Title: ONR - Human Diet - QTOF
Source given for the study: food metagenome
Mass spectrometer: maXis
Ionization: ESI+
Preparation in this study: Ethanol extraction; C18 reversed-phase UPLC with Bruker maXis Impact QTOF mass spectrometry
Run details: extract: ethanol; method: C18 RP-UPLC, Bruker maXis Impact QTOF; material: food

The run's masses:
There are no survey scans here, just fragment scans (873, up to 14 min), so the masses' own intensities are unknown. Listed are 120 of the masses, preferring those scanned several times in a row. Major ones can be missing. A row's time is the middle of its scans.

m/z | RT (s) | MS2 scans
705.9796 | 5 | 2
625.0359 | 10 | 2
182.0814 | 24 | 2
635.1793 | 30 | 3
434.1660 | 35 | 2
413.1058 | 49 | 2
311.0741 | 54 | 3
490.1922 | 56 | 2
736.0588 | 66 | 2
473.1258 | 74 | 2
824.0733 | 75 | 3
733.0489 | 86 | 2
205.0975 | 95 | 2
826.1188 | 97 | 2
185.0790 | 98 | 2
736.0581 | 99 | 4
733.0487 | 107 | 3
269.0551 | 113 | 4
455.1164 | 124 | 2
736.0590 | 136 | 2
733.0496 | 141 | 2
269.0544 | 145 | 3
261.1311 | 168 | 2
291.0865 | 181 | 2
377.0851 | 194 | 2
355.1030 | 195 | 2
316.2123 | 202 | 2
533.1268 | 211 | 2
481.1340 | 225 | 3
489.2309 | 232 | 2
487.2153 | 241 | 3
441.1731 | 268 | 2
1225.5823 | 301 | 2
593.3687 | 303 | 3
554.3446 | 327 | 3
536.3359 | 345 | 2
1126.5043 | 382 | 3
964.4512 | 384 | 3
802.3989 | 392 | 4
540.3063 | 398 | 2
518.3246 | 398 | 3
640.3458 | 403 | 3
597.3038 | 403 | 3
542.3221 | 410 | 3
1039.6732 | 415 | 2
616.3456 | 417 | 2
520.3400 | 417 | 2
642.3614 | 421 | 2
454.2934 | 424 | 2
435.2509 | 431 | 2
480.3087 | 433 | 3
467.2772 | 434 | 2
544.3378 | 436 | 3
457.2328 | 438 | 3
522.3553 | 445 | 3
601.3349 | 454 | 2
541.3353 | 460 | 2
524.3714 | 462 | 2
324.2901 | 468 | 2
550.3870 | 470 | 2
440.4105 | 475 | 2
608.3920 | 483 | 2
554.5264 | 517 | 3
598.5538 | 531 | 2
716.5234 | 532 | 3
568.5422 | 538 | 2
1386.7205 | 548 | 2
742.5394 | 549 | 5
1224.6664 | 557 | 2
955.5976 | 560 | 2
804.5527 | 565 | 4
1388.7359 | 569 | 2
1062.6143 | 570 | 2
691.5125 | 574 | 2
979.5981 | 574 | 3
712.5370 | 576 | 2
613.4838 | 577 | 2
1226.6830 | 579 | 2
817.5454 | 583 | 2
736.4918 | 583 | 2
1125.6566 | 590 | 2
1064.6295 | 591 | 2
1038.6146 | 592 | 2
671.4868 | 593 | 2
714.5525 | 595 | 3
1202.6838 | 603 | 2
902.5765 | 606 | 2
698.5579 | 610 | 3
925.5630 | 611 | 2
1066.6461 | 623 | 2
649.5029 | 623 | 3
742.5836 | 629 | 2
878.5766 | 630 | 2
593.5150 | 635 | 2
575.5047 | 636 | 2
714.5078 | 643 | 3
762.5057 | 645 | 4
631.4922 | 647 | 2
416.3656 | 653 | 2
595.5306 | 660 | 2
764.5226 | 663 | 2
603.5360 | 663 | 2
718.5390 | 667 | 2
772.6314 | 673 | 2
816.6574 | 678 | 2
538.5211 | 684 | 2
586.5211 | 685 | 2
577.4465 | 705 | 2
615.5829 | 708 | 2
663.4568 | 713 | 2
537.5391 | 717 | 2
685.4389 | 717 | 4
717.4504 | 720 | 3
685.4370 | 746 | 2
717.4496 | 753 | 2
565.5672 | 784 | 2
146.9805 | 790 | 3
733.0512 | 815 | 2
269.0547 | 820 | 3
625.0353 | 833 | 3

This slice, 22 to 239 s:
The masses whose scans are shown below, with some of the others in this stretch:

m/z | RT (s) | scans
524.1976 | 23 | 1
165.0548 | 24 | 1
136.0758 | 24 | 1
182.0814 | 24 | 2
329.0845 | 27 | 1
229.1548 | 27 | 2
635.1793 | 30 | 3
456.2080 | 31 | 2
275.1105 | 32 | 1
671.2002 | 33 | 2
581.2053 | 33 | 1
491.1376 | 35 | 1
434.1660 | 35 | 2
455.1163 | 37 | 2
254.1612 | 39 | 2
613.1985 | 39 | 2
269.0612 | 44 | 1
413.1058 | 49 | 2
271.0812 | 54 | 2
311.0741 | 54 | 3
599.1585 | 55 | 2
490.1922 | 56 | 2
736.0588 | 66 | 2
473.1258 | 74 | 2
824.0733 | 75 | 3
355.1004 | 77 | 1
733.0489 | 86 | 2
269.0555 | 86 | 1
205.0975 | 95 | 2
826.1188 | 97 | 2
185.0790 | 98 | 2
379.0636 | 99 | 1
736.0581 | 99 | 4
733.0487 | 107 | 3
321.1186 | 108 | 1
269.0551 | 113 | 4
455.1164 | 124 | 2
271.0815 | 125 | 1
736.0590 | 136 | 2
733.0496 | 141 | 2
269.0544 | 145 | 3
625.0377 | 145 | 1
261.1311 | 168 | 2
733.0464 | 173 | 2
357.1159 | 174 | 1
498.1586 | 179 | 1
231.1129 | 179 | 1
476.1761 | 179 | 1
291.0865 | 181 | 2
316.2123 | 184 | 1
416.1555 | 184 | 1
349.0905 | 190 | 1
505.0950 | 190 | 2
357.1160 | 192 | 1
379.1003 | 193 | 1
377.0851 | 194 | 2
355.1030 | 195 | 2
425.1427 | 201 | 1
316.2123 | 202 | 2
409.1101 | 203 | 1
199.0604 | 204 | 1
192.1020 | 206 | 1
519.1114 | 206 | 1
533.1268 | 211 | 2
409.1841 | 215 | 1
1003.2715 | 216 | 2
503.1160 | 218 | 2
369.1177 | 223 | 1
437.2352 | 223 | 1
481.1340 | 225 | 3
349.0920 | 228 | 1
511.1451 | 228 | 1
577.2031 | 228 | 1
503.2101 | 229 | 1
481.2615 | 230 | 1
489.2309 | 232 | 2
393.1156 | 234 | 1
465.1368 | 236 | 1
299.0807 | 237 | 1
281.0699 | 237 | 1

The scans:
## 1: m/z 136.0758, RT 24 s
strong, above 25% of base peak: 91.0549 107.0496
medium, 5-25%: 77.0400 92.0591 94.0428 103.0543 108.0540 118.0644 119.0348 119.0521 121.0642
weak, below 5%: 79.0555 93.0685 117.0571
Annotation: Composition C8H10NO+; not identified further. This scan alone may not settle the call.
Annotated peaks: 91.0549 = C7H7+ | 107.0496 = C7H7O+

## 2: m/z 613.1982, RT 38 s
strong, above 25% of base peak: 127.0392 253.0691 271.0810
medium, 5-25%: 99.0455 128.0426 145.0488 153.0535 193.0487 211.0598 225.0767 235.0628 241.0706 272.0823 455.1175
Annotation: By mass alone: 127.0392 C6H7O3+.

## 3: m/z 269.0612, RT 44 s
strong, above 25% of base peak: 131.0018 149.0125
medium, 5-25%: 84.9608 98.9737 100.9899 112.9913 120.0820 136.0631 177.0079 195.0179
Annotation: Reads as metal adduct ion.

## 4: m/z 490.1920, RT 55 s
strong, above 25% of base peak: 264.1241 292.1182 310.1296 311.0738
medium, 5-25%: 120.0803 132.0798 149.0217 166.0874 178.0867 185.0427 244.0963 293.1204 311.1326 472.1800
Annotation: Mass differences fit C6H12O6 to 310.1296, C12H20O10 to 166.0874.

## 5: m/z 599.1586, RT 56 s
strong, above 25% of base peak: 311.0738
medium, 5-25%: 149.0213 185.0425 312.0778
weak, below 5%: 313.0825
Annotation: Composition C24H32NaO16+; not identified further.

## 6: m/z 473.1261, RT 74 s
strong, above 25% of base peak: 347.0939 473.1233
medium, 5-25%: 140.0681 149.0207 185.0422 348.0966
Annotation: Best ion formula, uncertain: C18H26NaO13+. Another ion of the same compound would help confirm this.

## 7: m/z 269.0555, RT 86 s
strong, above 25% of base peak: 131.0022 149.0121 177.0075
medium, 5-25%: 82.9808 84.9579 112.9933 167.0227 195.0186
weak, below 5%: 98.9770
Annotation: Reads as metal adduct ion.

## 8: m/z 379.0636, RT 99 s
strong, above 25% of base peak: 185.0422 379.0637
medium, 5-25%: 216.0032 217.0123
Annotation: C15H16NaO10+; most likely C15H16O10 as [M+Na]+. No structure assigned.
Annotated peaks: 185.0422 = C6H10NaO5+ | 216.0032 = C9H5NaO5+• | 217.0123 = C9H6NaO5+ | 379.0637 = precursor

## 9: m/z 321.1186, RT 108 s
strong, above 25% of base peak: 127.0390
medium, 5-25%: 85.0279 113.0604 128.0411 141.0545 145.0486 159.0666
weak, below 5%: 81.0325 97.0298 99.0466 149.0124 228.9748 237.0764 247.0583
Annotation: Best ion formula, uncertain: C13H21O9+. The call may need more than this one scan.
Annotated peaks: 85.0279 = C4H5O2+ | 113.0604 = C6H9O2+ | 127.0390 = C6H7O3+ | 141.0545 = C7H9O3+ | 159.0666 = C7H11O4+ | 237.0764 = C12H13O5+

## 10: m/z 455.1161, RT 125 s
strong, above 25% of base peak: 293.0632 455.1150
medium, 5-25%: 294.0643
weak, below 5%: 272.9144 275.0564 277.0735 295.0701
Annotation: C18H24NaO12+; most likely C18H24O12 as [M+Na]+. No structure assigned.
Annotated peaks: 293.0632 = C12H14NaO7+ | 455.1150 = precursor
Ranked candidates for C18H24O12 [M+Na]+: 15% Griselinoside, COC(=O)C1=COC(OC2OC(CO)C(O)C(O)C2O)C2C(C(=O)OC)CC(=O)C12 | 10% Asperulosidic acid, CC(=O)OCC1=CC(O)C2C(C(=O)O)=COC(OC3OC(CO)C(O)C(O)C3O)C12 | 75% something else

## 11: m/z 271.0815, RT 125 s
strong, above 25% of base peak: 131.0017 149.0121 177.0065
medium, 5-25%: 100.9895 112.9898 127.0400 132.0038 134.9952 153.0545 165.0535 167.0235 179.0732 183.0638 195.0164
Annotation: Reads as metal adduct ion.

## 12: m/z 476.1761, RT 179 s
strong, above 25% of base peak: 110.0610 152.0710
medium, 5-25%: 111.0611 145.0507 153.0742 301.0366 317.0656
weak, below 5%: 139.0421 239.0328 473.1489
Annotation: C20H30NO12+; most likely C20H29NO12 as [M+H]+. No structure assigned.
Annotated peaks: 110.0610 = C6H8NO+ | 145.0507 = C6H9O4+ | 152.0710 = C8H10NO2+

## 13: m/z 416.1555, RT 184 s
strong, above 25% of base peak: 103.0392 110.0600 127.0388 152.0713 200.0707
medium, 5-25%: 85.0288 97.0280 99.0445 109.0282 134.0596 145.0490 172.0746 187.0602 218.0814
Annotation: C18H26NO10+; most likely C18H25NO10 as [M+H]+. No structure assigned.
Annotated peaks: 85.0288 = C4H5O2+ | 97.0280 = C5H5O2+ | 99.0445 = C5H7O2+ | 103.0392 = C4H7O3+ | 109.0282 = C6H5O2+ | 110.0600 = C6H8NO+ | 127.0388 = C6H7O3+ | 134.0596 = C8H8NO+ | 152.0713 = C8H10NO2+ | 187.0602 = C8H11O5+ | 200.0707 = C12H10NO2+ | 218.0814 = C12H12NO3+
Ranked candidates for C18H25NO10 [M+H]+: 10% CC(O)(CC(=O)O)CC(=O)OCC1OC(Oc2ccc(N)cc2)C(O)C(O)C1O (in silico) | 90% something else

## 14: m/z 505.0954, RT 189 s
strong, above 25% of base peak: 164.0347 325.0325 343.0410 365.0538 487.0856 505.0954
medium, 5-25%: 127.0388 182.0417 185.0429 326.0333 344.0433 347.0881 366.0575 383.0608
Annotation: Mass differences fit H2O to 487.0856, C6H12O6 to 325.0325.

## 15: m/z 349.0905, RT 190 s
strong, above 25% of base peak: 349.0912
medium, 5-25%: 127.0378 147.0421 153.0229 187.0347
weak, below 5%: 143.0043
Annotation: Composition C15H18NaO8+; not identified further. This scan alone may not settle the call.

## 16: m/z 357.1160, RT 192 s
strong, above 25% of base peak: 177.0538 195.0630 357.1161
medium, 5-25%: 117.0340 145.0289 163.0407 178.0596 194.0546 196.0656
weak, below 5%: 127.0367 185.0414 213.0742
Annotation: C14H22NaO9+; most likely C14H22O9 as [M+Na]+. No structure assigned. This scan alone may not settle the call.
Annotated peaks: 117.0340 = C8H5O+ | 145.0289 = C9H5O2+ | 177.0538 = C8H10NaO3+ | 195.0630 = C8H12NaO4+ | 357.1161 = precursor

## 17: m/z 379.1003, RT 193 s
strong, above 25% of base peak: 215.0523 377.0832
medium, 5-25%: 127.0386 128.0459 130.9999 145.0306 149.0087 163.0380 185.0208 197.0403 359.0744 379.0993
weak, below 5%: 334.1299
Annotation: Composition C16H20NaO9+; not identified further. This scan alone may not settle the call.

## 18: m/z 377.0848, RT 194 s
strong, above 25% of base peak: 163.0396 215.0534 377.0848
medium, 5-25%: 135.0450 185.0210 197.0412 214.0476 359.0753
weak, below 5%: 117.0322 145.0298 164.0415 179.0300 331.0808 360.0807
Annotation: Chlorogenic Acid, O=C(C=Cc1ccc(O)c(O)c1)OC1CC(O)(C(=O)O)CC(O)C1O or a close isomer (C16H18O9, [M+Na]+).
Annotated peaks: 117.0322 = C6H6NaO+ | 135.0450 = C8H7O2+ | 145.0298 = C9H5O2+ | 163.0396 = C9H7O3+ | 185.0210 = C9H6NaO3+ | 214.0476 = C9H10O6+• | 215.0534 = C7H12NaO6+ | 331.0808 = C15H16NaO7+ | 359.0753 = C16H16NaO8+ | 377.0848 = precursor
Ranked candidates for C16H18O9 [M+Na]+: 27% Chlorogenic Acid, O=C(C=Cc1ccc(O)c(O)c1)OC1CC(O)(C(=O)O)CC(O)C1O | 8% Cryptochlorogenic acid, O=C(C=Cc1ccc(O)c(O)c1)OC1C(O)CC(O)(C(=O)O)CC1O | 7% 1-Caffeoylquinic acid, O=C(C=Cc1ccc(O)c(O)c1)OC1(C(=O)O)CC(O)C(O)C(O)C1 | 4% O=C(C=Cc1ccc(O)c(O)c1)OC1CCCC(O)(C(=O)O)C1(O)O | 4% O=C(C=Cc1ccc(O)c(O)c1)OC1CC(C(=O)O)C(O)C(O)C1O | 50% something else

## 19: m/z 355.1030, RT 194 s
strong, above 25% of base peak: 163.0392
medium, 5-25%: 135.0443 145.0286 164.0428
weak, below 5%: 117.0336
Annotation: Elutes with scan 18, and the two masses fit one molecule, C16H18O9, as [M+Na]+ there and [M+H]+ here. Putatively Chlorogenic Acid (C16H18O9, [M+H]+): O=C(C=Cc1ccc(O)c(O)c1)OC1CC(O)(C(=O)O)CC(O)C1O Alternative with the same formula: Cryptochlorogenic acid (O=C(C=Cc1ccc(O)c(O)c1)OC1C(O)CC(O)(C(=O)O)CC1O).
Annotated peaks: 117.0336 = C8H5O+ | 135.0443 = C8H7O2+ | 145.0286 = C9H5O2+ | 163.0392 = C9H7O3+

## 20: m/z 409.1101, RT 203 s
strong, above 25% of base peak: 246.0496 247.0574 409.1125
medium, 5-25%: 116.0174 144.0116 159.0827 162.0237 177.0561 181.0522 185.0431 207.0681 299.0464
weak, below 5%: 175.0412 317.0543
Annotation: Composition C17H22NaO10+; not identified further. This scan alone may not settle the call.

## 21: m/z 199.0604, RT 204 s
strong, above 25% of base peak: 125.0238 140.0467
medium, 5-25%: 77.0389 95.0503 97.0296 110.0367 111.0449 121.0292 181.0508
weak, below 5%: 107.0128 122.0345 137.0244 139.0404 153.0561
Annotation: Likely Syringic acid, COc1cc(C(=O)O)cc(OC)c1O (C9H10O5, [M+H]+).
Annotated peaks: 77.0389 = C6H5+ phenyl | 95.0503 = C6H7O+ | 97.0296 = C5H5O2+ | 111.0449 = C6H7O2+ | 121.0292 = C7H5O2+ | 125.0238 = C6H5O3+ | 137.0244 = C7H5O3+ | 140.0467 = C7H8O3+• | 181.0508 = C9H9O4+
Ranked candidates for C9H10O5 [M+H]+: 73% Syringic acid, COc1cc(C(=O)O)cc(OC)c1O | 27% something else

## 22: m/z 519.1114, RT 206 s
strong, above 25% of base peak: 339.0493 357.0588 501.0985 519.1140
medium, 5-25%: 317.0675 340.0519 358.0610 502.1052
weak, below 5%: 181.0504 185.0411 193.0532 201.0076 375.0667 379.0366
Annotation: Mass differences fit C6H10O5 to 357.0588, C6H12O6 to 339.0493.

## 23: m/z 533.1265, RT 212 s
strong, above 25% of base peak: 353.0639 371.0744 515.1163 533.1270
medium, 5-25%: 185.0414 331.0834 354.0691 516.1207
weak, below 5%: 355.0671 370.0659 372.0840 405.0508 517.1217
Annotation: C23H26NaO13+; most likely C23H26O13 as [M+Na]+. No structure assigned.
Annotated peaks: 353.0639 = C17H14NaO7+ | 371.0744 = C17H16NaO8+ | 515.1163 = C23H24NaO12+ | 533.1270 = precursor

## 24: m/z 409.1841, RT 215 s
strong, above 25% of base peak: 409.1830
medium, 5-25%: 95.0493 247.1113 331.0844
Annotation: Best ion formula, uncertain: C19H30NaO8+. This scan alone may not settle the call.

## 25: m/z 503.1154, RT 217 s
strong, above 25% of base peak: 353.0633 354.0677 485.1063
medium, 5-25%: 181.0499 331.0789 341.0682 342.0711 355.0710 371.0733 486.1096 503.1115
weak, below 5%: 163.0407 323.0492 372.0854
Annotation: Best ion formula, uncertain: C22H24NaO12+.
Annotated peaks: 181.0499 = C9H9O4+ | 331.0789 = C15H16NaO7+ | 342.0711 = C16H15NaO7+• | 353.0633 = C17H14NaO7+ | 485.1063 = C22H22NaO11+

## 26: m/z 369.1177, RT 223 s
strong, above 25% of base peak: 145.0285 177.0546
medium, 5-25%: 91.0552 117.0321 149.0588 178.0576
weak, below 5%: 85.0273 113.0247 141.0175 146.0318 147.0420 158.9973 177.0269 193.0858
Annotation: C17H21O9+; most likely C17H20O9 as [M+H]+. No structure assigned.
Annotated peaks: 91.0552 = C7H7+ | 145.0285 = C9H5O2+ | 177.0546 = C10H9O3+ | 193.0858 = C11H13O3+
Ranked candidates for C17H20O9 [M+H]+: 5% 3-O-Feruloylquinic acid, COc1cc(C=CC(=O)OC2CC(O)(C(=O)O)CC(O)C2O)ccc1O | 5% 4-Feruloylquinic acid, COc1cc(C=CC(=O)OC2C(O)CC(O)(C(=O)O)CC2O)ccc1O | 90% something else

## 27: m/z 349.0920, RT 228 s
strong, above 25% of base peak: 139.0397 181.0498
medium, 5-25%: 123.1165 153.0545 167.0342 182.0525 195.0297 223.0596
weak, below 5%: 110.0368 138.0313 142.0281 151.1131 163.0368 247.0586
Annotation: C17H17O8+; most likely C17H16O8 as [M+H]+. No structure assigned.
Annotated peaks: 139.0397 = C7H7O3+ | 153.0545 = C8H9O3+ | 167.0342 = C8H7O4+ | 181.0498 = C9H9O4+ | 195.0297 = C9H7O5+
Ranked candidates for C17H16O8 [M+H]+: 10% 2-(4-hydroxy-3,5-dimethoxyphenyl)chromene-2,3,5,7-tetrol, COc1cc(C2(O)Oc3cc(O)cc(O)c3C=C2O)cc(OC)c1O | 3% COc1cc(OC)c2c(c1)OC(c1cc(O)c(O)c(O)c1)C(O)C2=O | 87% something else

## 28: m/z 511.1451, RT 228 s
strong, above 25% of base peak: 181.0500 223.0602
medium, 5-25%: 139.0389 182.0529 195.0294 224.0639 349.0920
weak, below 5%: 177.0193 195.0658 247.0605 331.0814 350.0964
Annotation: C23H27O13+; most likely C23H26O13 as [M+H]+. No structure assigned.
Annotated peaks: 139.0389 = C7H7O3+ | 181.0500 = C9H9O4+ | 195.0294 = C9H7O5+ | 223.0602 = C11H11O5+ | 247.0605 = C13H11O5+ | 331.0814 = C17H15O7+ | 349.0920 = C17H17O8+
Ranked candidates for C23H26O13 [M+H]+: 10% COc1cc(C(=O)C(=Cc2c(O)cc(O)cc2O)OC2OC(CO)C(O)C(O)C2O)cc(OC)c1O | 90% something else

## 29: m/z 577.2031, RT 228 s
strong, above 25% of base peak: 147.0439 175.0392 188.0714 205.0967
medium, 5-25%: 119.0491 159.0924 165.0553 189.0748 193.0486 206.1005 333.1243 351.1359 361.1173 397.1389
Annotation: By mass alone: 159.0924 C10H11N2+, 119.0491 C8H7O+.

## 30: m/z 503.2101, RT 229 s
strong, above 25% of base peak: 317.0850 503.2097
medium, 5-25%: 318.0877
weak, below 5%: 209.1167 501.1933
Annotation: C21H36NaO12+; most likely C21H36O12 as [M+Na]+. No structure assigned.
Annotated peaks: 317.0850 = C11H18NaO9+ | 503.2097 = precursor

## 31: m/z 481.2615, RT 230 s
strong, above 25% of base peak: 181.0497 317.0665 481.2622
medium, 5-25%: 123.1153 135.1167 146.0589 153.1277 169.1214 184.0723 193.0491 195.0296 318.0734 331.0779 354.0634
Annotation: By mass alone: 153.1277 C10H17O+.

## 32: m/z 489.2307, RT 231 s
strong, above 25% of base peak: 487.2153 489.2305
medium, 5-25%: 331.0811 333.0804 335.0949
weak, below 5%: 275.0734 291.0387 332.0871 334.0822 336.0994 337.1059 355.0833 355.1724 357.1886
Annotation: C21H38NaO11+; most likely C21H38O11 as [M+Na]+. No structure assigned.

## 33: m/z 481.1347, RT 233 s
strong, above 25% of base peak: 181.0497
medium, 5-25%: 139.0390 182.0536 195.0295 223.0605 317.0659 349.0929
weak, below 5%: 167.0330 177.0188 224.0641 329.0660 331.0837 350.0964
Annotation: C22H25O12+; most likely C22H24O12 as [M+H]+. No structure assigned.
Annotated peaks: 139.0390 = C7H7O3+ | 181.0497 = C9H9O4+ | 195.0295 = C9H7O5+ | 223.0605 = C11H11O5+ | 317.0659 = C16H13O7+ | 329.0660 = C17H13O7+ | 349.0929 = C17H17O8+

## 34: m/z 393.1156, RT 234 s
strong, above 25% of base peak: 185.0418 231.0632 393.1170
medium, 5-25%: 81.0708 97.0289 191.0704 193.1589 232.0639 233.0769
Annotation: Composition C17H22NaO9+; not identified further.
Annotated peaks: 81.0708 = C6H9+ | 97.0289 = C5H5O2+ | 185.0418 = C6H10NaO5+ | 191.0704 = C11H11O3+ | 193.1589 = C13H21O+ | 231.0632 = C11H12NaO4+ | 393.1170 = precursor

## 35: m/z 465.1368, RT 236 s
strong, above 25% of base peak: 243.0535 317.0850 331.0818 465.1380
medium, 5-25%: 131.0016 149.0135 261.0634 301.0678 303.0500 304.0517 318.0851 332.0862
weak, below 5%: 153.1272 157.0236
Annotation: C20H26NaO11+; most likely C20H26O11 as [M+Na]+. No structure assigned. This scan alone may not settle the call.
Annotated peaks: 153.1272 = C10H17O+ | 317.0850 = C11H18NaO9+ | 331.0818 = C17H15O7+ | 465.1380 = precursor
Ranked candidates for C20H26O11 [M+Na]+: 12% O=C(C=Cc1ccccc1)OC1OC(COC2OCC(O)C(O)C2O)C(O)C(O)C1O | 4% 1-O-E-Cinnamoyl-(6-arabinosylglucose), O=C(C=Cc1ccccc1)OC1OC(COC2OC(CO)C(O)C2O)C(O)C(O)C1O | 84% something else

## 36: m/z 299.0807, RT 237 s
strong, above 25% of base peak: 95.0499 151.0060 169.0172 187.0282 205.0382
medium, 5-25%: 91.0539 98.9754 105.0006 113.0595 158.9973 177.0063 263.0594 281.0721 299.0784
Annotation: Likely calcium adduct ion: CaC12H19O6+.

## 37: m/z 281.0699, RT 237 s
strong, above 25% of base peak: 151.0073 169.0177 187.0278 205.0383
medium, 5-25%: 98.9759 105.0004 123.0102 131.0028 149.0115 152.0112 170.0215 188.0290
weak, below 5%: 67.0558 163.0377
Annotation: Likely calcium adduct ion: CaC12H17O5+.

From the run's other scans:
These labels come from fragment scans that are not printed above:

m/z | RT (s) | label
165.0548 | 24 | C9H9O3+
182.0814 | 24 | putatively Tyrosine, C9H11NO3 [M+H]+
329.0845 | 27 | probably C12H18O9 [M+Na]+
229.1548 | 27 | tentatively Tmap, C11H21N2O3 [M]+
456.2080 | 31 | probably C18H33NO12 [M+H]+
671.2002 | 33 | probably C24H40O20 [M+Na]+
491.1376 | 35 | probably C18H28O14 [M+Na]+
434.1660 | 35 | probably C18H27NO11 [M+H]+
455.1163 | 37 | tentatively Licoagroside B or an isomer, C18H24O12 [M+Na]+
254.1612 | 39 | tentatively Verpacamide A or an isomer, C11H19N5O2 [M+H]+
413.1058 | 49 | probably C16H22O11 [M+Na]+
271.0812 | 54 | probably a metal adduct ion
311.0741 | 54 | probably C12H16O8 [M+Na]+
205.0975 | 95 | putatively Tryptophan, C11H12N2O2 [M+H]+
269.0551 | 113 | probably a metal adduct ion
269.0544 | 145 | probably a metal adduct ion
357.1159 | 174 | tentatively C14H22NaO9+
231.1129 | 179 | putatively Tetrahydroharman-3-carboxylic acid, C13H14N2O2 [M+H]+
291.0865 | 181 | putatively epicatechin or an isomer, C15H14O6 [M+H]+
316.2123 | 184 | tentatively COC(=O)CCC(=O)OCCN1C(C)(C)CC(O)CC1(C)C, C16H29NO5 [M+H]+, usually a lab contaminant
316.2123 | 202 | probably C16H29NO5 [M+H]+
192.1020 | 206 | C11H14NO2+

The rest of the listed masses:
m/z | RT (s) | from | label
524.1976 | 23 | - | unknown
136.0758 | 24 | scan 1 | probably C8H10NO+
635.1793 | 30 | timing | probably [2M+Na]+ of the molecule that gives 329.0845 (C12H18O9)
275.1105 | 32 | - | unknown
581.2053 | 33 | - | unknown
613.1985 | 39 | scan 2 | unknown
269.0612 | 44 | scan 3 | probably a metal adduct ion
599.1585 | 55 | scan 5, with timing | probably [2M+Na]+ of the molecule that gives 311.0741 (C12H16O8)
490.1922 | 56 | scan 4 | unknown
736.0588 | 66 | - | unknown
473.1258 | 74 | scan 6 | tentatively C18H26NaO13+
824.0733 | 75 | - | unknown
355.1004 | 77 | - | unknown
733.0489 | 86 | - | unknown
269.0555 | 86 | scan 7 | probably a metal adduct ion
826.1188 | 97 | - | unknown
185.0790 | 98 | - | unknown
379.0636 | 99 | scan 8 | probably C15H16O10 [M+Na]+
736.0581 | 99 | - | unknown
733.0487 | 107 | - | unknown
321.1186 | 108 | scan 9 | tentatively C13H21O9+
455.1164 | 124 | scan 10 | probably C18H24O12 [M+Na]+
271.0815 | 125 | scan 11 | probably a metal adduct ion
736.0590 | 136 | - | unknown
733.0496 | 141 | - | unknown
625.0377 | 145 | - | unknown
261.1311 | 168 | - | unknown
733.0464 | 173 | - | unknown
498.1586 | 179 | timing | probably [M+Na]+ of the molecule that gives 476.1761 (C20H29NO12)
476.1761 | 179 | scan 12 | probably C20H29NO12 [M+H]+
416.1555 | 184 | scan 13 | probably C18H25NO10 [M+H]+
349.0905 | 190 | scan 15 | probably C15H18NaO8+
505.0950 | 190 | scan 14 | unknown
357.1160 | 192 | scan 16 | probably C14H22O9 [M+Na]+
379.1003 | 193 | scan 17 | probably C16H20NaO9+
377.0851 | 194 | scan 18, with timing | probably [M+Na]+ of the molecule that gives 355.1030 (putatively Chlorogenic Acid or an isomer)
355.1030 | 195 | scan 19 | putatively Chlorogenic Acid or an isomer, C16H18O9 [M+H]+
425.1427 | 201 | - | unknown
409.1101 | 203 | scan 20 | probably C17H22NaO10+
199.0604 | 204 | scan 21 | likely Syringic acid, C9H10O5 [M+H]+
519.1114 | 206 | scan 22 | unknown
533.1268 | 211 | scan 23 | probably C23H26O13 [M+Na]+
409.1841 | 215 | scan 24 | tentatively C19H30NaO8+
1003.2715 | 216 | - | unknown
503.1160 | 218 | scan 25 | tentatively C22H24NaO12+
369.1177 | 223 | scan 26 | probably C17H20O9 [M+H]+
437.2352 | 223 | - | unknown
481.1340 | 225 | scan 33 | probably C22H24O12 [M+H]+
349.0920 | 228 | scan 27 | probably C17H16O8 [M+H]+
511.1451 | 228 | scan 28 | probably C23H26O13 [M+H]+
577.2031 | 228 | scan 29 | unknown
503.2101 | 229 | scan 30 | probably C21H36O12 [M+Na]+
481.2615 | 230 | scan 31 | unknown
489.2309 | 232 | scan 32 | probably C21H38O11 [M+Na]+
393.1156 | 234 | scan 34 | C17H22NaO9+
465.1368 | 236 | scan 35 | probably C20H26O11 [M+Na]+
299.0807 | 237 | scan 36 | probably a calcium adduct ion
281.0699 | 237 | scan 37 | probably a calcium adduct ion

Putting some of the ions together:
- At 27 s, 2 masses probably come from one molecule, C12H18O9: 329.0845 [M+Na]+ and 635.1793 [2M+Na]+.
- At 54 s, 2 masses probably come from one molecule, C12H16O8: 311.0741 [M+Na]+ and 599.1585 [2M+Na]+.
- At 179 s, 2 masses probably come from one molecule, C20H29NO12: 476.1761 [M+H]+ and 498.1586 [M+Na]+.
- At 195 s, 2 masses probably come from one molecule, putatively Chlorogenic Acid or an isomer (C16H18O9): 355.1030 [M+H]+ and 377.0851 [M+Na]+.